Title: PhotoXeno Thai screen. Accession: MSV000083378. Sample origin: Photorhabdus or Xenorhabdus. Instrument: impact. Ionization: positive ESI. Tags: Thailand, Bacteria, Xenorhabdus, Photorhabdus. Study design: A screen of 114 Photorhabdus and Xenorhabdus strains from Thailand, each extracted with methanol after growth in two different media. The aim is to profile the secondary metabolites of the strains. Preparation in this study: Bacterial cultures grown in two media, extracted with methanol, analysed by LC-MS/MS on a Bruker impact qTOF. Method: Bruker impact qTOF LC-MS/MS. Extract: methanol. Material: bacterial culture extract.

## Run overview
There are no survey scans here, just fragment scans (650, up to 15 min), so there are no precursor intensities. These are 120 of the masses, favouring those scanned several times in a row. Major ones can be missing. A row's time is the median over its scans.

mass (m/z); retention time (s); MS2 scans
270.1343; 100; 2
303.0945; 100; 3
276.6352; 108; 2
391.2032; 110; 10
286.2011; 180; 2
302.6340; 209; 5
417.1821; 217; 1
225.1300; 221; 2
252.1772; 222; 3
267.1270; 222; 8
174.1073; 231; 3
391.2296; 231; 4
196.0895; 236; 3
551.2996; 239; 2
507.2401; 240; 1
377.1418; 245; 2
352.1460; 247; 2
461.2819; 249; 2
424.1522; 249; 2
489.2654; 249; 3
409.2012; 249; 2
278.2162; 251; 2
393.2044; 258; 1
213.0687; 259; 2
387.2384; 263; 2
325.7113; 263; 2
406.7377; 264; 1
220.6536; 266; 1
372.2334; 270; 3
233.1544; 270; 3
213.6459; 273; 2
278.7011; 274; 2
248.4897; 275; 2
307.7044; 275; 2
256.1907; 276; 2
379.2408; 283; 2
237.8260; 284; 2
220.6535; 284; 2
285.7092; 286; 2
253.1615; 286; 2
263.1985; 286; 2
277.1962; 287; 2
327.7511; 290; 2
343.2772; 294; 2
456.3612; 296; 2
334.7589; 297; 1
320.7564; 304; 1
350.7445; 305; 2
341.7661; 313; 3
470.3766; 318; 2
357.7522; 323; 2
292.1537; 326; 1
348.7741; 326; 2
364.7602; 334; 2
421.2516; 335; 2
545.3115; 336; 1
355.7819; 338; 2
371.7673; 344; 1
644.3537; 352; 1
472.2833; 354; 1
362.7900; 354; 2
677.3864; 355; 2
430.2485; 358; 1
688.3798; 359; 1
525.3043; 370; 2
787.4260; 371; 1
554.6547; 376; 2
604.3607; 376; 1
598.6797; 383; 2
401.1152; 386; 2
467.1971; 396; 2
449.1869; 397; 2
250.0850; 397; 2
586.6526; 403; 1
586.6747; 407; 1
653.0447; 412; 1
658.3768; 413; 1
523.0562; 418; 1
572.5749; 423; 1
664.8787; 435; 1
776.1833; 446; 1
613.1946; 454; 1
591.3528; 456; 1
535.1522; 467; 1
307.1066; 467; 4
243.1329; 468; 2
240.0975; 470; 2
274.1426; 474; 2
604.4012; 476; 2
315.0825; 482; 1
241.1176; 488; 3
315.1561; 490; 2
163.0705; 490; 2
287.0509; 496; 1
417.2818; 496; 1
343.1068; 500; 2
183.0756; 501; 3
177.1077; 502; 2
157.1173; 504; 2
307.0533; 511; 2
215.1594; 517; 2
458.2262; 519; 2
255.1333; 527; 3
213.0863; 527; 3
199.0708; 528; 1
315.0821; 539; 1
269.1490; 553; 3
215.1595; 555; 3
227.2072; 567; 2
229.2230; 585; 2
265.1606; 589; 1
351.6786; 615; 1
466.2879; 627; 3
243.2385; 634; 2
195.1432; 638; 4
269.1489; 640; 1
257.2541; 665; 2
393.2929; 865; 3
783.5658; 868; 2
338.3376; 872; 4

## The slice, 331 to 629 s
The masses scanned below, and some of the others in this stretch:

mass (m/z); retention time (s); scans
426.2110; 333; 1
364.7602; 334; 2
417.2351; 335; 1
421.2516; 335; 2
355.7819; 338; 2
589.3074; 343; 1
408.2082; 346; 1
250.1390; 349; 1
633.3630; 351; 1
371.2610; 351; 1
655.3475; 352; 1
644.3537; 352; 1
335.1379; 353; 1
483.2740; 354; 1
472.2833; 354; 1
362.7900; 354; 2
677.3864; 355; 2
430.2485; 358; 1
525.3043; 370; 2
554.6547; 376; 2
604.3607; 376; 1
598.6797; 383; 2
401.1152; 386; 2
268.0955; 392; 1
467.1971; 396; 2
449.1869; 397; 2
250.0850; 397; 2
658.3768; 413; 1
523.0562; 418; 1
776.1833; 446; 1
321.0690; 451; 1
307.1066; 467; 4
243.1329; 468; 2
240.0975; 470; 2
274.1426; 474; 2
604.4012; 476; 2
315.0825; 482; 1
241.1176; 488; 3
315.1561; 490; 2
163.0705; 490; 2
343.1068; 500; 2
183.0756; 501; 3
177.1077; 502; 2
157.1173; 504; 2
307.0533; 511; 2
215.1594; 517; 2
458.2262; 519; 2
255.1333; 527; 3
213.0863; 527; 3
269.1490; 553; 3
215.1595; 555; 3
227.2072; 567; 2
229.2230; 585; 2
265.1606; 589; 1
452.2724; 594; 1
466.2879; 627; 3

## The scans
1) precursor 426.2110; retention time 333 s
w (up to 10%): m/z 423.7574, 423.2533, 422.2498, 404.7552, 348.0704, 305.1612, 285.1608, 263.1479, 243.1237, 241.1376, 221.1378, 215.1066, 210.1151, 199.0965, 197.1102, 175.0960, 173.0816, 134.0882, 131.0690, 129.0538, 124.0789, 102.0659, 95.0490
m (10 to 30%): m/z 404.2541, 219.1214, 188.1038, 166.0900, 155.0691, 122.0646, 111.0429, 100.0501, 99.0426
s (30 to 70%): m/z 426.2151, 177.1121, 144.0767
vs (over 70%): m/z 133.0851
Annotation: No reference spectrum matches. Candidate ion formulas, none certain: C18H36NO8S+, score 0.12.

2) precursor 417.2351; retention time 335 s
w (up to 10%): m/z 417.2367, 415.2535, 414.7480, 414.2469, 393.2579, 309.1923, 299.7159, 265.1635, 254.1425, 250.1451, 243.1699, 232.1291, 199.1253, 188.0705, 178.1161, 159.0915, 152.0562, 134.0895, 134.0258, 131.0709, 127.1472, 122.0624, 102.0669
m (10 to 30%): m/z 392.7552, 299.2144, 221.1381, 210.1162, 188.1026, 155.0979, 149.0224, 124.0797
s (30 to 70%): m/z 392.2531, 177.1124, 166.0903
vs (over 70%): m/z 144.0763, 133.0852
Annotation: Ion C23H33N2O5+, likely [M+H]+ of C23H32N2O5; structure open.
Fragment ions: 417.2367 precursor | 188.0705 C11H10NO2+ | 149.0224 C8H5O3+

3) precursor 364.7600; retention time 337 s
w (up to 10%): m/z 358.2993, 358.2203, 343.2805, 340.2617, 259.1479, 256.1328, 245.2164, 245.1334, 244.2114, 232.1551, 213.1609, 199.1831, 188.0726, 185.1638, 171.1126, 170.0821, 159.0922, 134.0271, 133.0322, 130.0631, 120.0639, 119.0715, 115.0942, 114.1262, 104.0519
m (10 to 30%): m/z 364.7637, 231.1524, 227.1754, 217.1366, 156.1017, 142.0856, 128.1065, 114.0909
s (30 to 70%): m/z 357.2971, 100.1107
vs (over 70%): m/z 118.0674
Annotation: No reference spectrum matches. No confident formula. By mass alone: 120.0639 C4H10NO3+, 114.1262 C7H16N+, 100.1107 C6H14N+.

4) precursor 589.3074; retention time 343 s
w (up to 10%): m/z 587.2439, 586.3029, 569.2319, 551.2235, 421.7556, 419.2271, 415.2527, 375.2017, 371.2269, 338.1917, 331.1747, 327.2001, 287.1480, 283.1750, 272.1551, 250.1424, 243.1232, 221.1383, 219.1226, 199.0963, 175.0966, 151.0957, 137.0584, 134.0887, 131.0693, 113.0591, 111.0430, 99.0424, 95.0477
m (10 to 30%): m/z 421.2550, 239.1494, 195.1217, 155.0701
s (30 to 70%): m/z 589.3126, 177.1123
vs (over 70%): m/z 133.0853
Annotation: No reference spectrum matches. Candidate ion formulas, none certain: C29H50O10P+, score 0.19.

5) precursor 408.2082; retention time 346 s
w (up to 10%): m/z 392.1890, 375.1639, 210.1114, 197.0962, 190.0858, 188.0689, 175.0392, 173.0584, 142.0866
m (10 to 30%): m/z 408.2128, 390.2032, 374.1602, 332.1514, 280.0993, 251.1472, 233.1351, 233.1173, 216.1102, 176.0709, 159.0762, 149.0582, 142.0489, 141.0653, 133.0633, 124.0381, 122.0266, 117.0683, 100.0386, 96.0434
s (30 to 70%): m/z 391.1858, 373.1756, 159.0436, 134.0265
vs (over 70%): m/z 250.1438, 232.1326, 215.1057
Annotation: Ion C20H30N3O6+, likely [M+H]+ of C20H29N3O6; structure open. Likely class: Carboxylic acids and derivatives.
Candidates for C20H29N3O6 [M+H]+, with the chance of each: CC(C)CC(NC(=O)CC(O)C(N)CC(N)=O)C1Cc2cccc(O)c2C(=O)O1 (in silico), p=0.11 | none of these, p=0.89
Fragment ions: 408.2128 precursor | 391.1858 C20H27N2O6+ (loss of NH3) | 390.2032 C20H28N3O5+ (loss of H2O) | 373.1756 C20H25N2O5+ (loss of H2O + NH3) | 250.1438 C14H20NO3+ | 233.1173 C14H17O3+ | 232.1326 C14H18NO2+ | 215.1057 C14H15O2+ | 210.1114 C11H16NO3+ | 197.0962 C14H13O+ | 190.0858 C11H12NO2+ | 188.0689 C11H10NO2+ | 176.0709 C10H10NO2+ | 175.0392 C10H7O3+ | 173.0584 C11H9O2+ | 159.0762 C6H11N2O3+ | 159.0436 C10H7O2+ | 149.0582 C9H9O2+ | 142.0866 C7H12NO2+ | 142.0489 C6H8NO3+ | 141.0653 C6H9N2O2+ | 133.0633 C9H9O+ | 124.0381 C6H6NO2+ | 117.0683 C9H9+ | 100.0386 C4H6NO2+ | 96.0434 C5H6NO+

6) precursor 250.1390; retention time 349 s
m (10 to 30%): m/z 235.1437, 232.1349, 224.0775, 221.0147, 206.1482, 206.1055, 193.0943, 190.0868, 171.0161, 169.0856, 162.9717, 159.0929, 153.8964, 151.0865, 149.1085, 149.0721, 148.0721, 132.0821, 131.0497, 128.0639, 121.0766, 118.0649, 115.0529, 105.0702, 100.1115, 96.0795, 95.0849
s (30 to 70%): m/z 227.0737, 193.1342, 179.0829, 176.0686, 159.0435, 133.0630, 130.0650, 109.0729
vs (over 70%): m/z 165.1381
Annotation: Tentative composition C14H20NO3+. This scan alone may not settle the call. Much of the strong signal is not assigned to this ion.

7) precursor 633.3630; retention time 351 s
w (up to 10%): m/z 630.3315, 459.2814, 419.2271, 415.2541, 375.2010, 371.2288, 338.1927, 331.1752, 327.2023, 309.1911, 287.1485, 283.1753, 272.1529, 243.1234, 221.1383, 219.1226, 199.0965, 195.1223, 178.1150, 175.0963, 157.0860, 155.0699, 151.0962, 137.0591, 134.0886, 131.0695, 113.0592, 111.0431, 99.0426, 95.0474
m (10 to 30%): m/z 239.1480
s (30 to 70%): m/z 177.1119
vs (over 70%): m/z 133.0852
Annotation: Tentative composition C28H57O15+. This scan alone may not settle the call.
Candidates for C28H56O15 [M+H]+, with the chance of each: COC(=O)CCOCCOCCOCCOCCOCCOCCOCCOCCOCCOCCOCCOCCO, p=0.27 | CC(=O)OCCOCCOCCOCCOCCOCCOCCOCCOCCOCCOCCOCCOCCO, p=0.07 | none of these, p=0.66
Fragment ions: 415.2541 C18H39O10+ | 371.2288 C16H35O9+ | 331.1752 C16H27O7+ | 327.2023 C14H31O8+ | 287.1485 C14H23O6+ | 283.1753 C12H27O7+ | 243.1234 C12H19O5+ | 239.1480 C10H23O6+ | 221.1383 C10H21O5+ | 199.0965 C10H15O4+ | 195.1223 C8H19O5+ | 175.0963 C8H15O4+ | 155.0699 C8H11O3+ | 137.0591 C8H9O2+ | 133.0852 C6H13O3+ | 131.0695 C6H11O3+ | 113.0592 C6H9O2+ | 111.0431 C6H7O2+ | 99.0426 C5H7O2+

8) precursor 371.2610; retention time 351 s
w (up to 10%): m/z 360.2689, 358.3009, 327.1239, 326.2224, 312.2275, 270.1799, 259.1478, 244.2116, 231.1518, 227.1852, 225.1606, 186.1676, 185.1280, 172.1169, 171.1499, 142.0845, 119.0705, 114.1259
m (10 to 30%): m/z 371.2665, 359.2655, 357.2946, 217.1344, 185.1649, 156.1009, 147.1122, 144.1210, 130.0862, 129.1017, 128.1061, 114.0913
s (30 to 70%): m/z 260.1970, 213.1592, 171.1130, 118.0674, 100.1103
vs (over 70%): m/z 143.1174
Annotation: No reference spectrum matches. No confident formula. By mass alone: 171.1499 C9H19N2O+, 100.1103 C6H14N+.

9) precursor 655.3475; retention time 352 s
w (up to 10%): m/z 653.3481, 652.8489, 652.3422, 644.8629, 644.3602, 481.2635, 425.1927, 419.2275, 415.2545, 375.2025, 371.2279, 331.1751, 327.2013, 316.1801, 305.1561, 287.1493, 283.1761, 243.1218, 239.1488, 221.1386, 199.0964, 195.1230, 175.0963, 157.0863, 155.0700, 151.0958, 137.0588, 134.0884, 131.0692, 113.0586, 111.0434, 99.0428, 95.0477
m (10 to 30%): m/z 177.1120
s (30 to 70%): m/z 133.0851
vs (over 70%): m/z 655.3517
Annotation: Ion C30H55O15+, likely [M+H]+ of C30H54O15; structure open.
Fragment ions: 375.2025 C18H31O8+ | 371.2279 C16H35O9+ | 331.1751 C16H27O7+ | 327.2013 C14H31O8+ | 287.1493 C14H23O6+ | 283.1761 C12H27O7+ | 243.1218 C12H19O5+ | 239.1488 C10H23O6+ | 221.1386 C10H21O5+ | 199.0964 C10H15O4+ | 195.1230 C8H19O5+ | 175.0963 C8H15O4+ | 155.0700 C8H11O3+ | 137.0588 C8H9O2+ | 133.0851 C6H13O3+ | 131.0692 C6H11O3+ | 113.0586 C6H9O2+ | 111.0434 C6H7O2+ | 95.0477 C6H7O+

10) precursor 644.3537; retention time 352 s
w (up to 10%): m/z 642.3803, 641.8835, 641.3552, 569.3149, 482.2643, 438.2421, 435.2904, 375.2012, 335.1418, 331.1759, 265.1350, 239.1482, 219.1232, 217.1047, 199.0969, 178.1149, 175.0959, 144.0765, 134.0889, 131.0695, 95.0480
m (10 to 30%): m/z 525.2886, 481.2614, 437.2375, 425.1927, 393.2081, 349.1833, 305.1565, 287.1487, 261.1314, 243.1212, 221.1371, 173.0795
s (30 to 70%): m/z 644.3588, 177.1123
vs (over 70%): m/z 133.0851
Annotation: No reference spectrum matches. Candidate ion formulas, none certain: C39H50NO7+, score 0.10.

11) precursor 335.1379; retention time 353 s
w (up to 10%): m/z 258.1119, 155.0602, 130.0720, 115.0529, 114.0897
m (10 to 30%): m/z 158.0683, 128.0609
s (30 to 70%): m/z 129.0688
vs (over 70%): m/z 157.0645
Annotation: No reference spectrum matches. Candidate ion formulas, none certain: C20H19N2O3+, score 0.42.

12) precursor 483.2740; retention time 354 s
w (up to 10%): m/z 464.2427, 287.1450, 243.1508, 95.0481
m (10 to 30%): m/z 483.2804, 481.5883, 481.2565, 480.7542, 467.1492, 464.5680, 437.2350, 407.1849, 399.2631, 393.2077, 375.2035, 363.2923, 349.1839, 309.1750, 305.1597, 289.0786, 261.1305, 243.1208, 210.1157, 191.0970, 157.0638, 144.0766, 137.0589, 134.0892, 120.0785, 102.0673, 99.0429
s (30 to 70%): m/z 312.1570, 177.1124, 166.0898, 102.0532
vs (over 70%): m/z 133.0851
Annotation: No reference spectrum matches. No confident formula. Losses from the precursor: C2H6O to 437.2350. By mass alone: 102.0532 C4H8NO2+.

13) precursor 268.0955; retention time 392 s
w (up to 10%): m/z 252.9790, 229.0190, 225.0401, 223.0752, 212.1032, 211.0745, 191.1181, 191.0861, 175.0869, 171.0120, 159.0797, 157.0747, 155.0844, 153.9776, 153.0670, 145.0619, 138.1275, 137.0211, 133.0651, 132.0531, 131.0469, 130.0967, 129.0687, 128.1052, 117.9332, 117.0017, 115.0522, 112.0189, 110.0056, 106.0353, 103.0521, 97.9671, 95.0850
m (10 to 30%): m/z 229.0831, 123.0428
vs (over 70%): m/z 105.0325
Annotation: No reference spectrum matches. Candidate ion formulas, none certain: C16H14NO3+, score 0.79. If C16H14NO3+: fragments: 229.0831 C14H13O3+, 211.0745 C14H11O2+, 159.0797 C11H11O+, 155.0844 C12H11+, 137.0211 C7H5O3+, 123.0428 C7H7O2+, 115.0522 C9H7+, 105.0325 C7H5O+.

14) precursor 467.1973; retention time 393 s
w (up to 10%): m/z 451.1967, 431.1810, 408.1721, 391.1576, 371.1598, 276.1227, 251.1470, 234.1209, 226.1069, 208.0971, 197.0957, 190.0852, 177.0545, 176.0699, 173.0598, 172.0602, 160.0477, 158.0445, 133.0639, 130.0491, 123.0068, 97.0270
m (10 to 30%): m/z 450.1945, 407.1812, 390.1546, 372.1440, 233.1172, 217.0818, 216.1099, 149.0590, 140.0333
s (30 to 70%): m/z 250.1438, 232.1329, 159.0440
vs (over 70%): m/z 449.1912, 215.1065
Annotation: Ion C22H31N2O9+, likely [M+H]+ of C22H30N2O9; structure open.
Fragment ions: 449.1912 C22H29N2O8+ (loss of H2O) | 431.1810 C22H27N2O7+ (loss of 2 H2O) | 407.1812 C20H27N2O7+ (loss of C2H4O2) | 390.1546 C20H24NO7+ (loss of C2H7NO2) | 372.1440 C20H22NO6+ | 371.1598 C20H23N2O5+ | 276.1227 C15H18NO4+ | 250.1438 C14H20NO3+ | 233.1172 C14H17O3+ | 232.1329 C14H18NO2+ | 217.0818 C8H13N2O5+ | 215.1065 C14H15O2+ | 208.0971 C11H14NO3+ | 197.0957 C14H13O+ | 190.0852 C11H12NO2+ | 177.0545 C10H9O3+ | 176.0699 C10H10NO2+ | 173.0598 C11H9O2+ | 172.0602 C7H10NO4+ | 159.0440 C10H7O2+ | 158.0445 C6H8NO4+ | 149.0590 C9H9O2+ | 140.0333 C6H6NO3+ | 133.0639 C9H9O+ | 130.0491 C5H8NO3+ | 97.0270 C5H5O2+

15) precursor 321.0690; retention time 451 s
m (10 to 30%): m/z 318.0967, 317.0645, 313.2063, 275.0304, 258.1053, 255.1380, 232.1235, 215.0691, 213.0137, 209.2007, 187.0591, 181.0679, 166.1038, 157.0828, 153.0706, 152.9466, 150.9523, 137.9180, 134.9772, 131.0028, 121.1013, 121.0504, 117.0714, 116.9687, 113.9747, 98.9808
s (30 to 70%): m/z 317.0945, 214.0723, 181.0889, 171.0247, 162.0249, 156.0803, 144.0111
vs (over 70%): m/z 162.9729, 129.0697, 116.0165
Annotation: Tentative composition C17H14NaO5+. This ion alone may not settle the call. Much of the strong signal is not assigned to this ion.

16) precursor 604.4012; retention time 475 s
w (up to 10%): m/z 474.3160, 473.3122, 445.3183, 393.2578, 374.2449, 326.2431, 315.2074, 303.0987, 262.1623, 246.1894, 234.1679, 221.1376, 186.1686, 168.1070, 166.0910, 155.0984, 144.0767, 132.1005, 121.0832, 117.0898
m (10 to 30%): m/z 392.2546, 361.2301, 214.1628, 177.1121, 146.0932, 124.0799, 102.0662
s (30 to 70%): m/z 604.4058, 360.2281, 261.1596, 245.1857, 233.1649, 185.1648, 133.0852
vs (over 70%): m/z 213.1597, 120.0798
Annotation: Ion C32H54N5O6+, likely [M+H]+ of C32H53N5O6; structure open.
Fragment ions: 604.4058 precursor | 392.2546 C21H34N3O4+ | 360.2281 C20H30N3O3+ | 233.1649 C14H21N2O+ | 213.1597 C11H21N2O2+ | 185.1648 C10H21N2O+ | 144.0767 C5H10N3O2+ | 120.0798 C8H10N+ | 102.0662 C3H8N3O+

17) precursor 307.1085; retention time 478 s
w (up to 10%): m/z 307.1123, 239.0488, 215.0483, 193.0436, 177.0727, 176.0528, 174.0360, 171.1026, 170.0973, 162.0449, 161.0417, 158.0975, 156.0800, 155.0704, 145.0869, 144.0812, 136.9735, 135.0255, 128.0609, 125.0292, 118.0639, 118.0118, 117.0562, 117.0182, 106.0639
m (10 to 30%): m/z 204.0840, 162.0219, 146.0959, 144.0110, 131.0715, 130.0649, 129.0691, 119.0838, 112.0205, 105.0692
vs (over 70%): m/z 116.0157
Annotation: Best formula C15H18N2O3S as [M+H]+; not identified further.
Fragment ions: 307.1123 precursor | 204.0840 C12H14NS+ | 176.0528 C10H10NS+ | 162.0219 C5H8NO3S+ | 161.0417 C10H9S+ | 146.0959 C10H12N+ | 144.0812 C10H10N+ | 144.0110 C5H6NO2S+ | 135.0255 C8H7S+ | 130.0649 C9H8N+ | 129.0691 C10H9+ | 119.0838 C9H11+ | 118.0639 C8H8N+ | 116.0157 C4H6NOS+ | 112.0205 C5H6NS+ | 105.0692 C8H9+

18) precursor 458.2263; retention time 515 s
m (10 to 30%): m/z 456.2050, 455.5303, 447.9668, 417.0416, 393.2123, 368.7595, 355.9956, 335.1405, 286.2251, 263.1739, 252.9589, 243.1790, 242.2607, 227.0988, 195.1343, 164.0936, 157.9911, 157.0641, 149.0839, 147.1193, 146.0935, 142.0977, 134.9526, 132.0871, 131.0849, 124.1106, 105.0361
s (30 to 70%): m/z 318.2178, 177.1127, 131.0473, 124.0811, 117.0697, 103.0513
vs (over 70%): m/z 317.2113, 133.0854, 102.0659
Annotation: lysophosphatidylethanolamine; LPE 17:5; C22H36NO7P; [M+H]+.
Fragment ions: 318.2178 C16H33NO3P+ | 317.2113 C20H29O3+ | 263.1739 C13H28O3P+ | 157.0641 C11H9O+ | 133.0854 C6H13O3+ | 131.0849 C10H11+ | 131.0473 C9H7O+ | 124.1106 C8H14N+ | 117.0697 C9H9+

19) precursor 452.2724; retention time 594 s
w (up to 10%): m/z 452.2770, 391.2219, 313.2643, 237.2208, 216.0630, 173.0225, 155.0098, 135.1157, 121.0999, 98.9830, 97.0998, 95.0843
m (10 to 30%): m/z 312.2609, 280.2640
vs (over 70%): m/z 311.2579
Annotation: Lipid: LPE 16:1 (C21H42NO7P, [M+H]+).
Fragment ions: 452.2770 precursor | 311.2579 C19H35O3+ | 280.2640 C18H34NO+ | 155.0098 C3H8O5P+ | 98.9830 H4O4P+ | 95.0843 C7H11+

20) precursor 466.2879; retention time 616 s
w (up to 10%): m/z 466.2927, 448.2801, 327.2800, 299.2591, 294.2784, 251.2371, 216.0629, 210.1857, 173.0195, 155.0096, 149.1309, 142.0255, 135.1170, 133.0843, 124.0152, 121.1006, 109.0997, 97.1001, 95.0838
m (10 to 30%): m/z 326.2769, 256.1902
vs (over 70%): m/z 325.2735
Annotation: LPE 17:1, C22H44NO7P, [M+H]+; lysophosphatidylethanolamine by its class-specific fragments. Double-bond position and branching are not determined.
Fragment ions: 466.2927 precursor | 325.2735 C20H37O3+ | 294.2784 C19H36NO+ | 256.1902 C14H26NO3+ | 121.1006 C9H13+ | 97.1001 C7H13+ | 95.0838 C7H11+

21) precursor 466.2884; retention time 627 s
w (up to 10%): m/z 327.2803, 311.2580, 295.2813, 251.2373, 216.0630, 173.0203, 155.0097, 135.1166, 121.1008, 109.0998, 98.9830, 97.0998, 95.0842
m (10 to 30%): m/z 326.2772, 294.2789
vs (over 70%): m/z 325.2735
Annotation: Fragments are those of a lysophosphatidylethanolamine. Mass fits LPE 17:1, C22H44NO7P, as [M+H]+.
Fragment ions: 325.2735 C20H37O3+ | 294.2789 C19H36NO+ | 155.0097 C3H8O5P+ | 98.9830 H4O4P+ | 95.0842 C7H11+

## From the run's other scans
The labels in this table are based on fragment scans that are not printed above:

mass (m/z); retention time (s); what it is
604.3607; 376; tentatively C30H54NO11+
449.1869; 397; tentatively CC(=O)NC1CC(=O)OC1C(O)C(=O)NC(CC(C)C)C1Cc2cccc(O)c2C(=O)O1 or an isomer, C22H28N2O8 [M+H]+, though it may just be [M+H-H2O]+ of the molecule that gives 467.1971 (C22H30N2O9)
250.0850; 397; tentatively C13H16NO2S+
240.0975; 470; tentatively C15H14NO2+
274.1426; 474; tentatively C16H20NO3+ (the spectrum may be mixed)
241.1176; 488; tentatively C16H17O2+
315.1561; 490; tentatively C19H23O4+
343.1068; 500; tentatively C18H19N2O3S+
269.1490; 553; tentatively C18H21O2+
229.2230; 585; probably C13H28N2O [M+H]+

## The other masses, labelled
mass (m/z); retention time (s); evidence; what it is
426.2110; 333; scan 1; unknown
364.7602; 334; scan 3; unknown
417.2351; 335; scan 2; probably C23H32N2O5 [M+H]+
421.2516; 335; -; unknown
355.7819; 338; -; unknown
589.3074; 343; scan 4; unknown
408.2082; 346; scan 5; probably C20H29N3O6 [M+H]+
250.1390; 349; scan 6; tentatively C14H20NO3+ (the spectrum may be mixed)
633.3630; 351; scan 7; tentatively C28H57O15+, in a PEG-type series, so probably a contaminant
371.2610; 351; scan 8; unknown
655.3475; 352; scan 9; probably C30H54O15 [M+H]+
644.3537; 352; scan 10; unknown
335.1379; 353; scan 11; unknown
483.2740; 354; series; likely a PEG-type polymer or detergent, in a series 44.026 Da apart in neutral mass
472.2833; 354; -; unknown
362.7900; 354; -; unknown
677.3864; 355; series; likely a PEG-type polymer or detergent, in a series 44.026 Da apart in neutral mass
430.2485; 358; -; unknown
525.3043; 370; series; likely a PEG-type polymer or detergent, in a series 44.026 Da apart in neutral mass
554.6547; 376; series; likely a PEG-type polymer or detergent, in a series 44.026 Da apart in neutral mass
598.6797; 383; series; likely a PEG-type polymer or detergent, in a series 44.026 Da apart in neutral mass
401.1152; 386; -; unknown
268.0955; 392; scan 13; unknown
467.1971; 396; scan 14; probably C22H30N2O9 [M+H]+
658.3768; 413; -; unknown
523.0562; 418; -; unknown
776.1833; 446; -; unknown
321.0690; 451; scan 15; tentatively C17H14NaO5+ (the spectrum may be mixed)
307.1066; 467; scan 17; probably C15H18N2O3S [M+H]+
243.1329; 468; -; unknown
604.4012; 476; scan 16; probably C32H53N5O6 [M+H]+
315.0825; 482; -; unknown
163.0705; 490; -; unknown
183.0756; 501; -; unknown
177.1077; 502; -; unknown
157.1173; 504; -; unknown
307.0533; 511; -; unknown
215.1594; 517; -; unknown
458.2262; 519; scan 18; LPE 17:5, C22H36NO7P [M+H]+
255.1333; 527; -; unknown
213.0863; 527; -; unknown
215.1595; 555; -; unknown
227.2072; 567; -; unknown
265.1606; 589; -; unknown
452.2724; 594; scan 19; LPE 16:1, C21H42NO7P [M+H]+
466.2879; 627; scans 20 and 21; LPE 17:1, C22H44NO7P [M+H]+